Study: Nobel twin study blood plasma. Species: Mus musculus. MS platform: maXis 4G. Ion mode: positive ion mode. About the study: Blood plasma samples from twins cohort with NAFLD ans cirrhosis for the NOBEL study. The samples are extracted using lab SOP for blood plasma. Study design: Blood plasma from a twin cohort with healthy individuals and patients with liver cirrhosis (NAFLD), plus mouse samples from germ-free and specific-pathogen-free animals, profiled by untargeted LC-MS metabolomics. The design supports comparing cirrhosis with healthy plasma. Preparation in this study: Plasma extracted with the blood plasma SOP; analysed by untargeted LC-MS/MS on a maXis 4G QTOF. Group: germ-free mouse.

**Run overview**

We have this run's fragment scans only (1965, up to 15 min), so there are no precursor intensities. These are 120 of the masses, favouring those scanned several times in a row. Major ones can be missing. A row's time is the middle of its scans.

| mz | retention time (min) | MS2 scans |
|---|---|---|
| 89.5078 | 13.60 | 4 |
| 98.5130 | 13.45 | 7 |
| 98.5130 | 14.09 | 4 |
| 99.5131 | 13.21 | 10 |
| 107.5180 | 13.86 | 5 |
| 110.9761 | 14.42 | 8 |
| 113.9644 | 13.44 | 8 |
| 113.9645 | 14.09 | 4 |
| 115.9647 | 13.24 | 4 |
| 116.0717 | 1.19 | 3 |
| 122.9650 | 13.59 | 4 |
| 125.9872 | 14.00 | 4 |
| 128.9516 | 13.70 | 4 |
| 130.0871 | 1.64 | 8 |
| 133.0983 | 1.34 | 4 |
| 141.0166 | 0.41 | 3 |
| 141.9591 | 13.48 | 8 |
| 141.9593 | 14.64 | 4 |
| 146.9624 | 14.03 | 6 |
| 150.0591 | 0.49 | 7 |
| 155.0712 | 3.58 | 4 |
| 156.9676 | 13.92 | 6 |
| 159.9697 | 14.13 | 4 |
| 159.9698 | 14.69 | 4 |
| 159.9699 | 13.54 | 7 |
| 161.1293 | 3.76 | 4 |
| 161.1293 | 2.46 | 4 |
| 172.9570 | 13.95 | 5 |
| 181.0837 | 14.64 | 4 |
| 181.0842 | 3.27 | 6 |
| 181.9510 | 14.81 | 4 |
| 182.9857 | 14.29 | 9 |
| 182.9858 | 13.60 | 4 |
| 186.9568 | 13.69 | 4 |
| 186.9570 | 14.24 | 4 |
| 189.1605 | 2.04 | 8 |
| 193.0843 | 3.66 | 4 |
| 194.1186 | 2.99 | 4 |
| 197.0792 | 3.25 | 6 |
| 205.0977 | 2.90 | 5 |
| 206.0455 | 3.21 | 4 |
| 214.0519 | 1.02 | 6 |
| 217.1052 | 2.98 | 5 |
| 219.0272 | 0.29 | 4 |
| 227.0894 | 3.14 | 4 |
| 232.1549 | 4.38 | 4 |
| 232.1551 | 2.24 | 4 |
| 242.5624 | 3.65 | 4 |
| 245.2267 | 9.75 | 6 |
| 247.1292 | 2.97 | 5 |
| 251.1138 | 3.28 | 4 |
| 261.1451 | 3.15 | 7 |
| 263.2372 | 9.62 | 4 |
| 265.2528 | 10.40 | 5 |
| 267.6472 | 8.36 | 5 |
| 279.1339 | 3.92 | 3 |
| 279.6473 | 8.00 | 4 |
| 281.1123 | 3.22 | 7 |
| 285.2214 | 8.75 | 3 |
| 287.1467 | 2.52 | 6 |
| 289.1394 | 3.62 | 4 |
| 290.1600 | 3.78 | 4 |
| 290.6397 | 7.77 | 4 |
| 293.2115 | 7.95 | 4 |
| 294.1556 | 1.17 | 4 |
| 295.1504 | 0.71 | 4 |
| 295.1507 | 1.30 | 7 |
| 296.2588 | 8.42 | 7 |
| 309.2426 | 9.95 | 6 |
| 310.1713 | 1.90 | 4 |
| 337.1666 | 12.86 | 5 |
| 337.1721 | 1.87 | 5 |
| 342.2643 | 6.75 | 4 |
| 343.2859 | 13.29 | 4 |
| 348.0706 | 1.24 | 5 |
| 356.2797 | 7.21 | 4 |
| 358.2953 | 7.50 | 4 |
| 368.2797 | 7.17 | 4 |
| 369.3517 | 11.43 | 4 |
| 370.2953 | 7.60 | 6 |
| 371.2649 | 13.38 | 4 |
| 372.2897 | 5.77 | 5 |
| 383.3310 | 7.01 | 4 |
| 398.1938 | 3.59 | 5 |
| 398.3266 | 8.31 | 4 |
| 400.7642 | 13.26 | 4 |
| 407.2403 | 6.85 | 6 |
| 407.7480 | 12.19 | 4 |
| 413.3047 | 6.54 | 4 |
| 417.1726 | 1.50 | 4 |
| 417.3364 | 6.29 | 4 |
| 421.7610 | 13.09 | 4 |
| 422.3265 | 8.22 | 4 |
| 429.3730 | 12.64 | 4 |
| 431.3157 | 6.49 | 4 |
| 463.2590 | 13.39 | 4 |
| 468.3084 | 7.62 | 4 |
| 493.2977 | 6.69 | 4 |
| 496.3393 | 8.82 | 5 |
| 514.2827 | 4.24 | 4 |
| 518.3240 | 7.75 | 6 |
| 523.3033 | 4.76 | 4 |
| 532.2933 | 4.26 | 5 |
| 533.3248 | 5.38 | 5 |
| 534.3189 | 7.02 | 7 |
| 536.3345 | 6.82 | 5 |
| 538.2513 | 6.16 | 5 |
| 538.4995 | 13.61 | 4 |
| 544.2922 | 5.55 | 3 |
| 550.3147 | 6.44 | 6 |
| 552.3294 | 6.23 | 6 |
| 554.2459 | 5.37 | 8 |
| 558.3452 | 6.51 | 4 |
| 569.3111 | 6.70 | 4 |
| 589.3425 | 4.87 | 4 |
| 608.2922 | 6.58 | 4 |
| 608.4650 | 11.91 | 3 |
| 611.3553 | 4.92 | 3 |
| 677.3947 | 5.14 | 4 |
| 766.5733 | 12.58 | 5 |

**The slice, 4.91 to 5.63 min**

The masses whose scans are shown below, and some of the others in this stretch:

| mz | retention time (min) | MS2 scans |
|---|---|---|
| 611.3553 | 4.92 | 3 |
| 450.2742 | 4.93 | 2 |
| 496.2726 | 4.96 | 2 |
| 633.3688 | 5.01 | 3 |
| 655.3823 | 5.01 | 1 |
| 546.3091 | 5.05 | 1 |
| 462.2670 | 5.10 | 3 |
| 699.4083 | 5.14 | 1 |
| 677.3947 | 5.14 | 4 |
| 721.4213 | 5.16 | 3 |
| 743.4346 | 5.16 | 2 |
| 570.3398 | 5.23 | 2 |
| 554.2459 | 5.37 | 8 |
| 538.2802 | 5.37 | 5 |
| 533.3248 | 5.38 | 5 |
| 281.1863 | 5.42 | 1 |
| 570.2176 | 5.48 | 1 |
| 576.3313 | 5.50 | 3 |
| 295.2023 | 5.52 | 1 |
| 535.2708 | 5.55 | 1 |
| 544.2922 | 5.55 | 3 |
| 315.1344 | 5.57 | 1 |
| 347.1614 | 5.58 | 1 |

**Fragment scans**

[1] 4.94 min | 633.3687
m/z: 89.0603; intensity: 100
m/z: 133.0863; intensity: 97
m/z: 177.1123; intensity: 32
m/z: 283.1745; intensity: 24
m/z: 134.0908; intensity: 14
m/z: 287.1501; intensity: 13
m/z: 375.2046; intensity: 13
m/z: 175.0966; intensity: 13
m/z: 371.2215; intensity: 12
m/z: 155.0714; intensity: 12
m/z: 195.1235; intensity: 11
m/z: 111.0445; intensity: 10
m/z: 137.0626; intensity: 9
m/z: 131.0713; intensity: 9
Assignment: By mass alone: 155.0714 C8H11O3+, 131.0713 C6H11O3+, 89.0603 C4H9O2+. Often a marker: 89.0603 (polyethylene glycol unit); isomers are possible.

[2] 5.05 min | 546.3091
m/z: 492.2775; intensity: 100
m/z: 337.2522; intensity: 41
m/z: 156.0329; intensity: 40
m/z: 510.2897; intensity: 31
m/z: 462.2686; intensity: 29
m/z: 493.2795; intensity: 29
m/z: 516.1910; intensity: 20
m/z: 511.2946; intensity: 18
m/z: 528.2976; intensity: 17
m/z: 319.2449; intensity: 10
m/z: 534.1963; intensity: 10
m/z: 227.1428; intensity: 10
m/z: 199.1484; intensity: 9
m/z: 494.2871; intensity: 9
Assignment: Neutral losses: 2 H2O to 510.2897. Tentatively CC(CCC(=O)NC(CO)CS(=O)(=O)O)C1CCC2C3C(O)CC4CC(O)CCC4(C)C3CC(O)C12C or a related isomer (C27H47NO8S, [M+H]+). Confidence 0.50.
Structure candidates for C27H47NO8S [M+H]+, most likely first: CC(CCC(=O)NC(CO)CS(=O)(=O)O)C1CCC2C3C(O)CC4CC(O)CCC4(C)C3CC(O)C12C, p=0.48; none of these, p=0.52

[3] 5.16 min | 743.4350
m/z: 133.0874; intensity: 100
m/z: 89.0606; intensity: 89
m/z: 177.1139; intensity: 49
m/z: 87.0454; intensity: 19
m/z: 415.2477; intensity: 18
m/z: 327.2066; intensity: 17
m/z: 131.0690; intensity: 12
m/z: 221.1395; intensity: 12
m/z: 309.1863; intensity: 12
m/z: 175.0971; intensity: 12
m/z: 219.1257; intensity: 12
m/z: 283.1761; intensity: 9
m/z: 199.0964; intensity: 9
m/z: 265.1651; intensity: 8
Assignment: By mass alone: 133.0874 C6H13O3+, 89.0606 C4H9O2+. Often a marker: 133.0874 (polyethylene glycol unit), 89.0606 (polyethylene glycol unit); isomers are possible.

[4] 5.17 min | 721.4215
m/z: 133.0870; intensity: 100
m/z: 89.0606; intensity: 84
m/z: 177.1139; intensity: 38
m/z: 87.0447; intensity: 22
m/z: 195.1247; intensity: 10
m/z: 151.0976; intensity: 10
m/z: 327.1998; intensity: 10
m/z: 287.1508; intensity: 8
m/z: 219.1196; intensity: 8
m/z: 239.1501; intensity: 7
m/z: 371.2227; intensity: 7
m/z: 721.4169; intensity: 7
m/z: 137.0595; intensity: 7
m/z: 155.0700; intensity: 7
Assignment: By mass alone: 133.0870 C6H13O3+, 89.0606 C4H9O2+, 87.0447 C4H7O2+. Often a marker: 133.0870 (polyethylene glycol unit), 89.0606 (polyethylene glycol unit); isomers are possible.

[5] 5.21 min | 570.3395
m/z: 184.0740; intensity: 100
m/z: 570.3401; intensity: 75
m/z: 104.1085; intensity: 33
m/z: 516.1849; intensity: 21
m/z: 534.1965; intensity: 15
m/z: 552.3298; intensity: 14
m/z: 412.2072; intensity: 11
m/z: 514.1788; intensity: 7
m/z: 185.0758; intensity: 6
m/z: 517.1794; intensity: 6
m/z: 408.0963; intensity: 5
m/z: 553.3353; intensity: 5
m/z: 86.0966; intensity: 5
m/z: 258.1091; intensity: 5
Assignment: Neutral losses: H2O to 552.3298. Tentative composition C26H53NO10P+. Another ion of the same compound would help confirm this. Confidence 0.75.

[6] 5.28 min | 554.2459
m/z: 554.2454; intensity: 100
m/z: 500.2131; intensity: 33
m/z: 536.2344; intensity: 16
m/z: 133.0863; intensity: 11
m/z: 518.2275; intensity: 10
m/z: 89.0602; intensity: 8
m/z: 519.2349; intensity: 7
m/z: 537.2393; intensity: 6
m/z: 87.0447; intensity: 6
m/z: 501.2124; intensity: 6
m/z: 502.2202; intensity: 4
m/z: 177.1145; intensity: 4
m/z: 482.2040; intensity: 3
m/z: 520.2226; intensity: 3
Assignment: Neutral losses: 2 H2O to 518.2275. By mass alone: 89.0602 C4H9O2+, 87.0447 C4H7O2+. Often a marker: 89.0602 (polyethylene glycol unit); isomers are possible.

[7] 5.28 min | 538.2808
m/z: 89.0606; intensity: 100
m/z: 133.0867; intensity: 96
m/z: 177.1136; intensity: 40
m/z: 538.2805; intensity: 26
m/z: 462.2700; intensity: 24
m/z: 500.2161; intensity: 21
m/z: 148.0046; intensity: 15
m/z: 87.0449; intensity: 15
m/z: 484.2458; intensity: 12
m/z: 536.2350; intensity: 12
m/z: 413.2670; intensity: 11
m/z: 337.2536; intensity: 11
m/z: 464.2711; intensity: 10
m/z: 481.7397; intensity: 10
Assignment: Tentatively Taurocholic acid, CC(CCC(=O)NCCS(=O)(=O)O)C1CCC2C3C(O)CC4CC(O)CCC4(C)C3CC(O)C12C or a related isomer (C26H45NO7S, [M+Na]+). Confidence 0.58. Class: Steroids and steroid derivatives.

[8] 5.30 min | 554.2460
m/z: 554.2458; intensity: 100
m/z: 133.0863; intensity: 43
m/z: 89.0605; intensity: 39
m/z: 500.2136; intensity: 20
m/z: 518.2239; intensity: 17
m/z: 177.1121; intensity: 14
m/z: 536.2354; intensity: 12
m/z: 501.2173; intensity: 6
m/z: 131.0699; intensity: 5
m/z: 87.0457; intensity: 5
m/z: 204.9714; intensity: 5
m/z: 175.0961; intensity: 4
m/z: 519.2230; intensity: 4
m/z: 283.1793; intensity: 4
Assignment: By mass alone: 89.0605 C4H9O2+. Often a marker: 89.0605 (polyethylene glycol unit); isomers are possible.

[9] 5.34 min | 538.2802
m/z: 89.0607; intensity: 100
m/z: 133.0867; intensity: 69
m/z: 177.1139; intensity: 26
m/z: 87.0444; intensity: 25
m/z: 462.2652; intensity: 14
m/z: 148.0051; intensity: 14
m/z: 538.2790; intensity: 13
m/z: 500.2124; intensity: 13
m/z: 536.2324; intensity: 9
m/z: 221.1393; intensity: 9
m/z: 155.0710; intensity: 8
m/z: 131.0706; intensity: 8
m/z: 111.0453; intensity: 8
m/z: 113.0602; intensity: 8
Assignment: Tentatively Taurocholic acid, CC(CCC(=O)NCCS(=O)(=O)O)C1CCC2C3C(O)CC4CC(O)CCC4(C)C3CC(O)C12C or a related isomer (C26H45NO7S, [M+Na]+). Confidence 0.58. Class: Steroids and steroid derivatives.

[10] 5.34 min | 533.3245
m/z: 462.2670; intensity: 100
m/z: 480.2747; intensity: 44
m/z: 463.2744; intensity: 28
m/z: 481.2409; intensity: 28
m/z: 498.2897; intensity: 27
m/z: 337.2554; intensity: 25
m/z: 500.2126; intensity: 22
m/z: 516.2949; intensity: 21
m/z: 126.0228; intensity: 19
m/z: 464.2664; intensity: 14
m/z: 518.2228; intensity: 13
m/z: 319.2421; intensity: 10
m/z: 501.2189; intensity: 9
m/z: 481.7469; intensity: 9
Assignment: Comes out with scan 7, and the two masses fit one molecule, C26H45NO7S, as [M+Na]+ there and [M+NH4]+ here. Neutral losses: H2O + NH3 to 498.2897. [M+NH4]+ of C26H45NO7S; probably Taurocholic acid, CC(CCC(=O)NCCS(=O)(=O)O)C1CCC2C3C(O)CC4CC(O)CCC4(C)C3CC(O)C12C or a near isomer. Confidence 0.81.
Structure candidates for C26H45NO7S [M+NH4]+, most likely first: Taurocholic acid, CC(CCC(=O)NCCS(=O)(=O)O)C1CCC2C3C(O)CC4CC(O)CCC4(C)C3CC(O)C12C, p=0.42; CC(CCC(=O)NCCS(=O)(=O)O)C1CCC2C3(O)CCC4CC(O)CCC4(C)C3CC(O)C12C, p=0.09; CC(CCC(=O)NCCS(=O)(=O)O)C1CCC2C3C(O)CC4CC(O)CCC4(C)C3(O)CCC12C, p=0.05; CC1CC(O)CC2CC(O)C3C(CC(O)C4(C)C(C(C)CCC(=O)NCCS(=O)(=O)O)CCC34)C12, p=0.05; CC(CCC(=O)NCCS(=O)(=O)O)C1C(O)CC2C3C(O)CC4CC(O)CCC4(C)C3CCC21C, p=0.04; none of these, p=0.35

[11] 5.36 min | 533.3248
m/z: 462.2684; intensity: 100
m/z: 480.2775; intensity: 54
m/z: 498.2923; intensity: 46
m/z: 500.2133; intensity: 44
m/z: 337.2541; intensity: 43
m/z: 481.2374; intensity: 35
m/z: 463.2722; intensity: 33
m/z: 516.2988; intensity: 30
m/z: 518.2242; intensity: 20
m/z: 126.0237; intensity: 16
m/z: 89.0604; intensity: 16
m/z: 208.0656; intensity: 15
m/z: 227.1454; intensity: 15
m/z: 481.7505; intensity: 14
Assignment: Appears at about the same time as scan 7, and together they fit one molecule, C26H45NO7S, as [M+Na]+ there and [M+NH4]+ here. So this ion is probably C26H49N2O7S+.

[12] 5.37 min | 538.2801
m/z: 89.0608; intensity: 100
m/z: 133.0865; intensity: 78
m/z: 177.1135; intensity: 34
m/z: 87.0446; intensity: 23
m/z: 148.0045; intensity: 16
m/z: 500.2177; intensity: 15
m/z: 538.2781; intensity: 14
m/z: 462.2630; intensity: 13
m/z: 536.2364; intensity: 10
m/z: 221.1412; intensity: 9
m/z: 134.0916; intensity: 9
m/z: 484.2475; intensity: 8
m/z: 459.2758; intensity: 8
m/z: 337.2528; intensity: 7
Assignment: Appears at about the same time as scan 10, and the two masses fit one molecule, C26H45NO7S, as [M+NH4]+ there and [M+Na]+ here. Tentatively Taurocholic acid, CC(CCC(=O)NCCS(=O)(=O)O)C1CCC2C3C(O)CC4CC(O)CCC4(C)C3CC(O)C12C or a related isomer (C26H45NO7S, [M+Na]+). Confidence 0.58. Class: Steroids and steroid derivatives.

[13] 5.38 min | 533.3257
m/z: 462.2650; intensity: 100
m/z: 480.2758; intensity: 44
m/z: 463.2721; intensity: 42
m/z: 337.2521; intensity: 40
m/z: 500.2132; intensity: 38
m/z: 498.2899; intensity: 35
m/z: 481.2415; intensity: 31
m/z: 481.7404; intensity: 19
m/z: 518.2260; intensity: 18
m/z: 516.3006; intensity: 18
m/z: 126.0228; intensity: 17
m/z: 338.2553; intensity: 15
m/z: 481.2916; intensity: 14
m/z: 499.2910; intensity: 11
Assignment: Elutes with scan 7, and the two masses fit one molecule, C26H45NO7S, as [M+Na]+ there and [M+NH4]+ here. Neutral losses: NH3 to 516.3006, H2O + NH3 to 498.2899. [M+NH4]+ of C26H45NO7S; probably Taurocholic acid, CC(CCC(=O)NCCS(=O)(=O)O)C1CCC2C3C(O)CC4CC(O)CCC4(C)C3CC(O)C12C or a near isomer. Confidence 0.81.
Structure candidates for C26H45NO7S [M+NH4]+, most likely first: Taurocholic acid, CC(CCC(=O)NCCS(=O)(=O)O)C1CCC2C3C(O)CC4CC(O)CCC4(C)C3CC(O)C12C, p=0.42; CC(CCC(=O)NCCS(=O)(=O)O)C1CCC2C3(O)CCC4CC(O)CCC4(C)C3CC(O)C12C, p=0.09; CC(CCC(=O)NCCS(=O)(=O)O)C1CCC2C3C(O)CC4CC(O)CCC4(C)C3(O)CCC12C, p=0.05; CC1CC(O)CC2CC(O)C3C(CC(O)C4(C)C(C(C)CCC(=O)NCCS(=O)(=O)O)CCC34)C12, p=0.05; CC(CCC(=O)NCCS(=O)(=O)O)C1C(O)CC2C3C(O)CC4CC(O)CCC4(C)C3CCC21C, p=0.04; none of these, p=0.35

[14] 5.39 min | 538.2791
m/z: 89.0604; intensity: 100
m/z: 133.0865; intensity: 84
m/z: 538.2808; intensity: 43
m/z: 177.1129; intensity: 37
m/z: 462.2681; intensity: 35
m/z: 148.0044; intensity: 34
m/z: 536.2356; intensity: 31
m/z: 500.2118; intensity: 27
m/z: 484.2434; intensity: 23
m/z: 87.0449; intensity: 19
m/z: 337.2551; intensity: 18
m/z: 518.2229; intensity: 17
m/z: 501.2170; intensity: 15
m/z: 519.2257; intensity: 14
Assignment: Elutes with scan 10, and the two masses fit one molecule, C26H45NO7S, as [M+NH4]+ there and [M+Na]+ here. Tentatively Taurocholic acid, CC(CCC(=O)NCCS(=O)(=O)O)C1CCC2C3C(O)CC4CC(O)CCC4(C)C3CC(O)C12C or a related isomer (C26H45NO7S, [M+Na]+). Confidence 0.57.

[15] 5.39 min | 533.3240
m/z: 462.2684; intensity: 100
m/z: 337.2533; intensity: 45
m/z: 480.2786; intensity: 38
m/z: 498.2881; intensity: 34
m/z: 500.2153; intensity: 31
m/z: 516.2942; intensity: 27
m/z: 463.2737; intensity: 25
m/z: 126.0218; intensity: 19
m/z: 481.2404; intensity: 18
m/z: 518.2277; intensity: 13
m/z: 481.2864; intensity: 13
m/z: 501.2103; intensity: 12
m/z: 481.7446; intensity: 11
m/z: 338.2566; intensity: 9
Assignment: Elutes with scan 7, and together they fit one molecule, C26H45NO7S, as [M+Na]+ there and [M+NH4]+ here. Tentative: Taurocholic acid (C26H45NO7S, [M+NH4]+), CC(CCC(=O)NCCS(=O)(=O)O)C1CCC2C3C(O)CC4CC(O)CCC4(C)C3CC(O)C12C, or a close isomer.

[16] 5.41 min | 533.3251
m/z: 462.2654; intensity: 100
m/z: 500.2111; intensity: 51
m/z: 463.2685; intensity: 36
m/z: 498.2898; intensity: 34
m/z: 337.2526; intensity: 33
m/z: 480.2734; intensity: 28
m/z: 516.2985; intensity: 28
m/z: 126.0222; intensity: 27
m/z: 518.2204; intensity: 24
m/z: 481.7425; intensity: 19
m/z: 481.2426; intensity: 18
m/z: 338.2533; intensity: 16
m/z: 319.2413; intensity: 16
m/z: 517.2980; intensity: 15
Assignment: Comes out with scan 7, and together they fit one molecule, C26H45NO7S, as [M+Na]+ there and [M+NH4]+ here. Neutral losses: H2O + NH3 to 498.2898. [M+NH4]+ of C26H45NO7S; probably Taurocholic acid, CC(CCC(=O)NCCS(=O)(=O)O)C1CCC2C3C(O)CC4CC(O)CCC4(C)C3CC(O)C12C or a near isomer. Confidence 0.80.
Structure candidates for C26H45NO7S [M+NH4]+, most likely first: Taurocholic acid, CC(CCC(=O)NCCS(=O)(=O)O)C1CCC2C3C(O)CC4CC(O)CCC4(C)C3CC(O)C12C, p=0.42; CC(CCC(=O)NCCS(=O)(=O)O)C1CCC2C3(O)CCC4CC(O)CCC4(C)C3CC(O)C12C, p=0.09; CC(CCC(=O)NCCS(=O)(=O)O)C1CCC2C3C(O)CC4CC(O)CCC4(C)C3(O)CCC12C, p=0.05; CC1CC(O)CC2CC(O)C3C(CC(O)C4(C)C(C(C)CCC(=O)NCCS(=O)(=O)O)CCC34)C12, p=0.05; CC(CCC(=O)NCCS(=O)(=O)O)C1C(O)CC2C3C(O)CC4CC(O)CCC4(C)C3CCC21C, p=0.04; none of these, p=0.35

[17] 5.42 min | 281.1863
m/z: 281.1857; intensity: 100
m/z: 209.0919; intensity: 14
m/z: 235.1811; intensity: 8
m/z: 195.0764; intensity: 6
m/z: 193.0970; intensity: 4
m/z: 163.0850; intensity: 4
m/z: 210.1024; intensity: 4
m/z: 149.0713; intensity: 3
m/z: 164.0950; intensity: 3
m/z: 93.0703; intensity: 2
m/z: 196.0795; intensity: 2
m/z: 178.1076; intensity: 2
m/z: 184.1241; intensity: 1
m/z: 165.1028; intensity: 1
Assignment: Neutral losses: CH2O2 to 235.1811. By mass alone: 93.0703 C7H9+.

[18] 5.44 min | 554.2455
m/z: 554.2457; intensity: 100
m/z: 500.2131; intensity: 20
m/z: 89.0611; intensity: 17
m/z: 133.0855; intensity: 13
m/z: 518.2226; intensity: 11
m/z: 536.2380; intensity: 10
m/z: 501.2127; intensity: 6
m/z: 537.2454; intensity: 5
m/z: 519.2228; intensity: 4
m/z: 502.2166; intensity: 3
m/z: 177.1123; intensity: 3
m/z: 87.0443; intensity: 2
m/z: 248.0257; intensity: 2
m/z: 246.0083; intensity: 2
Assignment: Neutral losses: H2O to 536.2380. By mass alone: 87.0443 C4H7O2+.

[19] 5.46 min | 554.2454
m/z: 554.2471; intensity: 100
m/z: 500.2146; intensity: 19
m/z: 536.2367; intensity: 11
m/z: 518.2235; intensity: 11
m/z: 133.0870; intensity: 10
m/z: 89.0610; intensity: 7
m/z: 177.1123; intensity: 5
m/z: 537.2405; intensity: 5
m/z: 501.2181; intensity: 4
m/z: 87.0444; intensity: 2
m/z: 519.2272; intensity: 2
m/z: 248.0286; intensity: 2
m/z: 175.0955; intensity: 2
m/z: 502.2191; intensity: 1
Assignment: Neutral losses: H2O to 536.2367, 3 H2O to 500.2146. By mass alone: 133.0870 C6H13O3+, 89.0610 C4H9O2+, 87.0444 C4H7O2+. Often a marker: 133.0870 (polyethylene glycol unit), 89.0610 (polyethylene glycol unit); isomers are possible.

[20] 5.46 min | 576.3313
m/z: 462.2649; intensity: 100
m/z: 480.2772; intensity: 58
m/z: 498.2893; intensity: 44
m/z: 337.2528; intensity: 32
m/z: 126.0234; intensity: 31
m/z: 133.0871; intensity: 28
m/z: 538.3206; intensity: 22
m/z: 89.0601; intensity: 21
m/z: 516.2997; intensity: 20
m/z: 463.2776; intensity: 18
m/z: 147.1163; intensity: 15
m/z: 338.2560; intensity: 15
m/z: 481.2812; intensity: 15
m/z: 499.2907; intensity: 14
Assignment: Tentative composition C28H51NO9P+. This scan alone may not settle the call. Confidence 0.87.

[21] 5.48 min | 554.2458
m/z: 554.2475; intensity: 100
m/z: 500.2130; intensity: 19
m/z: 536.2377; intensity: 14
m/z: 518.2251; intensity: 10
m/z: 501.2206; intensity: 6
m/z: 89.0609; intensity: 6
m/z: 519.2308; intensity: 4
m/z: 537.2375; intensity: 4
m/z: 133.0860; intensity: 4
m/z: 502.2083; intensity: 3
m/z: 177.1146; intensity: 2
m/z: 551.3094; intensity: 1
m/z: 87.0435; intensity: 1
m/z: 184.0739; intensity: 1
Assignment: Neutral losses: H2O to 536.2377. By mass alone: 89.0609 C4H9O2+. Often a marker: 89.0609 (polyethylene glycol unit); isomers are possible.

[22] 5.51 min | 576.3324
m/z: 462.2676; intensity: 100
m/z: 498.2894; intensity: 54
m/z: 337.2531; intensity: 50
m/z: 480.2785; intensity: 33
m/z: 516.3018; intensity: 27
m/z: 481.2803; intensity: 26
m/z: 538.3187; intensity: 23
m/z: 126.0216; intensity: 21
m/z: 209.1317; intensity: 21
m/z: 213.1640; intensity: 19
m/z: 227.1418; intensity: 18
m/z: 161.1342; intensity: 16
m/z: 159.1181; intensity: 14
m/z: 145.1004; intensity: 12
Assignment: Neutral losses: C6H6 to 498.2894. Tentative composition C28H51NO9P+. This scan alone may not settle the call.

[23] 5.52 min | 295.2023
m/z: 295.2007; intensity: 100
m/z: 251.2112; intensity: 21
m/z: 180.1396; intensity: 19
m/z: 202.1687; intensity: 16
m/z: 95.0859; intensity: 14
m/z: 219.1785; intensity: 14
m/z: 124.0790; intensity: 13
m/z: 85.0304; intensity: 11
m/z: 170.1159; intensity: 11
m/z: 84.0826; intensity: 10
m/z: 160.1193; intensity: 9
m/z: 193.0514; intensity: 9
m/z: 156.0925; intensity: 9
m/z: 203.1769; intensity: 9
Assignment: By mass alone: 95.0859 C7H11+.

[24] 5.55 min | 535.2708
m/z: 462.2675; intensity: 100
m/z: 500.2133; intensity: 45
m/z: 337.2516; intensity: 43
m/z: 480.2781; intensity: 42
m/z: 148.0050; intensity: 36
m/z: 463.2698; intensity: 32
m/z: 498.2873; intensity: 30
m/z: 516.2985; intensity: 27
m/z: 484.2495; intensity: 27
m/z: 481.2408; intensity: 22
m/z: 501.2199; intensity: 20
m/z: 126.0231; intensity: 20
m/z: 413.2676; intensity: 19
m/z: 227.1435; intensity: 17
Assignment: Neutral losses: 3 H2O to 481.2408.

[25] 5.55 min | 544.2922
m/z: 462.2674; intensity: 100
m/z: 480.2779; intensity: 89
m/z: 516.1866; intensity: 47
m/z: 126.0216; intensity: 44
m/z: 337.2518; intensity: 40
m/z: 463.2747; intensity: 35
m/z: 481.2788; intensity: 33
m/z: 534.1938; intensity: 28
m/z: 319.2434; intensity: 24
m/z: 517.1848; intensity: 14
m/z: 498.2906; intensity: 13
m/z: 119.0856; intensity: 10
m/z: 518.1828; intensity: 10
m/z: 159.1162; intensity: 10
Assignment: Neutral losses: CH2O2 to 498.2906, CH2O2 + H2O to 480.2779. Tentative composition C27H46NO8S+. Confidence 0.53.
Structure candidates for C27H45NO8S [M+H]+, most likely first: CC(CCC(=O)NCCS(=O)(=O)O)C1CCC2C3C(O)CC4CC(OC=O)CCC4(C)C3CC(O)C12C (in silico), p=0.07; CC(CCC(=O)NCCS(=O)(=O)O)C1CCC2C3C(OC=O)CC4CC(O)CCC4(C)C3CC(O)C12C (in silico), p=0.04; none of these, p=0.89

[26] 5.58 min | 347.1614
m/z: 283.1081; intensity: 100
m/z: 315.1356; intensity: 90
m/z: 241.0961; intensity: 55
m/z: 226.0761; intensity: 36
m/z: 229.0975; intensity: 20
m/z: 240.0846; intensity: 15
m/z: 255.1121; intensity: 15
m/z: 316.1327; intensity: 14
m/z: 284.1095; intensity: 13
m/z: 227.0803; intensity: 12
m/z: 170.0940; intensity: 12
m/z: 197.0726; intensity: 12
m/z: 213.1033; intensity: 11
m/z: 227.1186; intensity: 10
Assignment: Likely formula C18H22N2O5 ([M+H]+, ion C18H23N2O5+). Confidence 0.92.

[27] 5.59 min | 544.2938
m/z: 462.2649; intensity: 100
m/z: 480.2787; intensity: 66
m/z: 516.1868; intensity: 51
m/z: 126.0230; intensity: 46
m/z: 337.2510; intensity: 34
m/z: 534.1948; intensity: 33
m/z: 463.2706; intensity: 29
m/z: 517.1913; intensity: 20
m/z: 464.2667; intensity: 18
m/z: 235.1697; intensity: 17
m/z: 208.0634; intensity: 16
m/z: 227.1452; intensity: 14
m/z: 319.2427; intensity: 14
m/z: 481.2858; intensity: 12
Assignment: Neutral losses: CH2O2 + H2O to 480.2787. Tentative composition C27H46NO8S+. Confidence 0.53.
Structure candidates for C27H45NO8S [M+H]+, most likely first: CC(CCC(=O)NCCS(=O)(=O)O)C1CCC2C3C(O)CC4CC(OC=O)CCC4(C)C3CC(O)C12C (in silico), p=0.07; CC(CCC(=O)NCCS(=O)(=O)O)C1CCC2C3C(OC=O)CC4CC(O)CCC4(C)C3CC(O)C12C (in silico), p=0.04; none of these, p=0.89

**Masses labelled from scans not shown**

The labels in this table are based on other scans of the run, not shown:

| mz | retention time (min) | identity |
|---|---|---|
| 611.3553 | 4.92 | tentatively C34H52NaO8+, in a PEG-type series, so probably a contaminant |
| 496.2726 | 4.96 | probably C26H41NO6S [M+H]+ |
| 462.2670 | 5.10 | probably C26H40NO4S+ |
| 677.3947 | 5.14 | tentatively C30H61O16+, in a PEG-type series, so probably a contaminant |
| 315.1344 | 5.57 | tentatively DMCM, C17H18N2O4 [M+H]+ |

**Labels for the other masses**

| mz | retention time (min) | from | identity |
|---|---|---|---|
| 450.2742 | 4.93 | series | probably an ethoxylated polymer, in a series with steps of C2H4O |
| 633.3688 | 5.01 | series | probably an ethoxylated polymer, in a series with steps of C2H4O |
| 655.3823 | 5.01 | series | probably an ethoxylated polymer, in a series with steps of C2H4O |
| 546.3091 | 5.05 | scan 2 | tentatively CC(CCC(=O)NC(CO)CS(=O)(=O)O)C1CCC2C3C(O)CC4CC(O)CCC4(C)C3CC(O)C12C or an isomer, C27H47NO8S [M+H]+ |
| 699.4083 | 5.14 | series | probably an ethoxylated polymer, in a series with steps of C2H4O |
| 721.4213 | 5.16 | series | probably an ethoxylated polymer, in a series with steps of C2H4O |
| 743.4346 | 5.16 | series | probably an ethoxylated polymer, in a series with steps of C2H4O |
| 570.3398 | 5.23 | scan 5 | tentatively C26H53NO10P+ |
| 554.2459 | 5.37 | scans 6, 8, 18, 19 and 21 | unknown |
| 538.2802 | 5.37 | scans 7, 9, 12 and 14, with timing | probably [M+Na]+ of the molecule that gives 533.3248 (likely Taurocholic acid or an isomer) |
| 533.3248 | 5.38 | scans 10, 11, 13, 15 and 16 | likely Taurocholic acid or an isomer, C26H45NO7S [M+NH4]+ |
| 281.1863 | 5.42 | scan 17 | unknown |
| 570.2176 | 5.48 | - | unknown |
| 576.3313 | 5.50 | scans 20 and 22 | tentatively C28H51NO9P+ |
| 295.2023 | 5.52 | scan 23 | unknown |
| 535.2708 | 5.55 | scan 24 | unknown |
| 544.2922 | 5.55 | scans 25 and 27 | tentatively C27H46NO8S+ |
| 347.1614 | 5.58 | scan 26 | probably C18H22N2O5 [M+H]+ |

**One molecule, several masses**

- At 5.38 min, 2 masses probably come from one molecule, likely Taurocholic acid or an isomer (C26H45NO7S): 533.3248 [M+NH4]+ and 538.2802 [M+Na]+.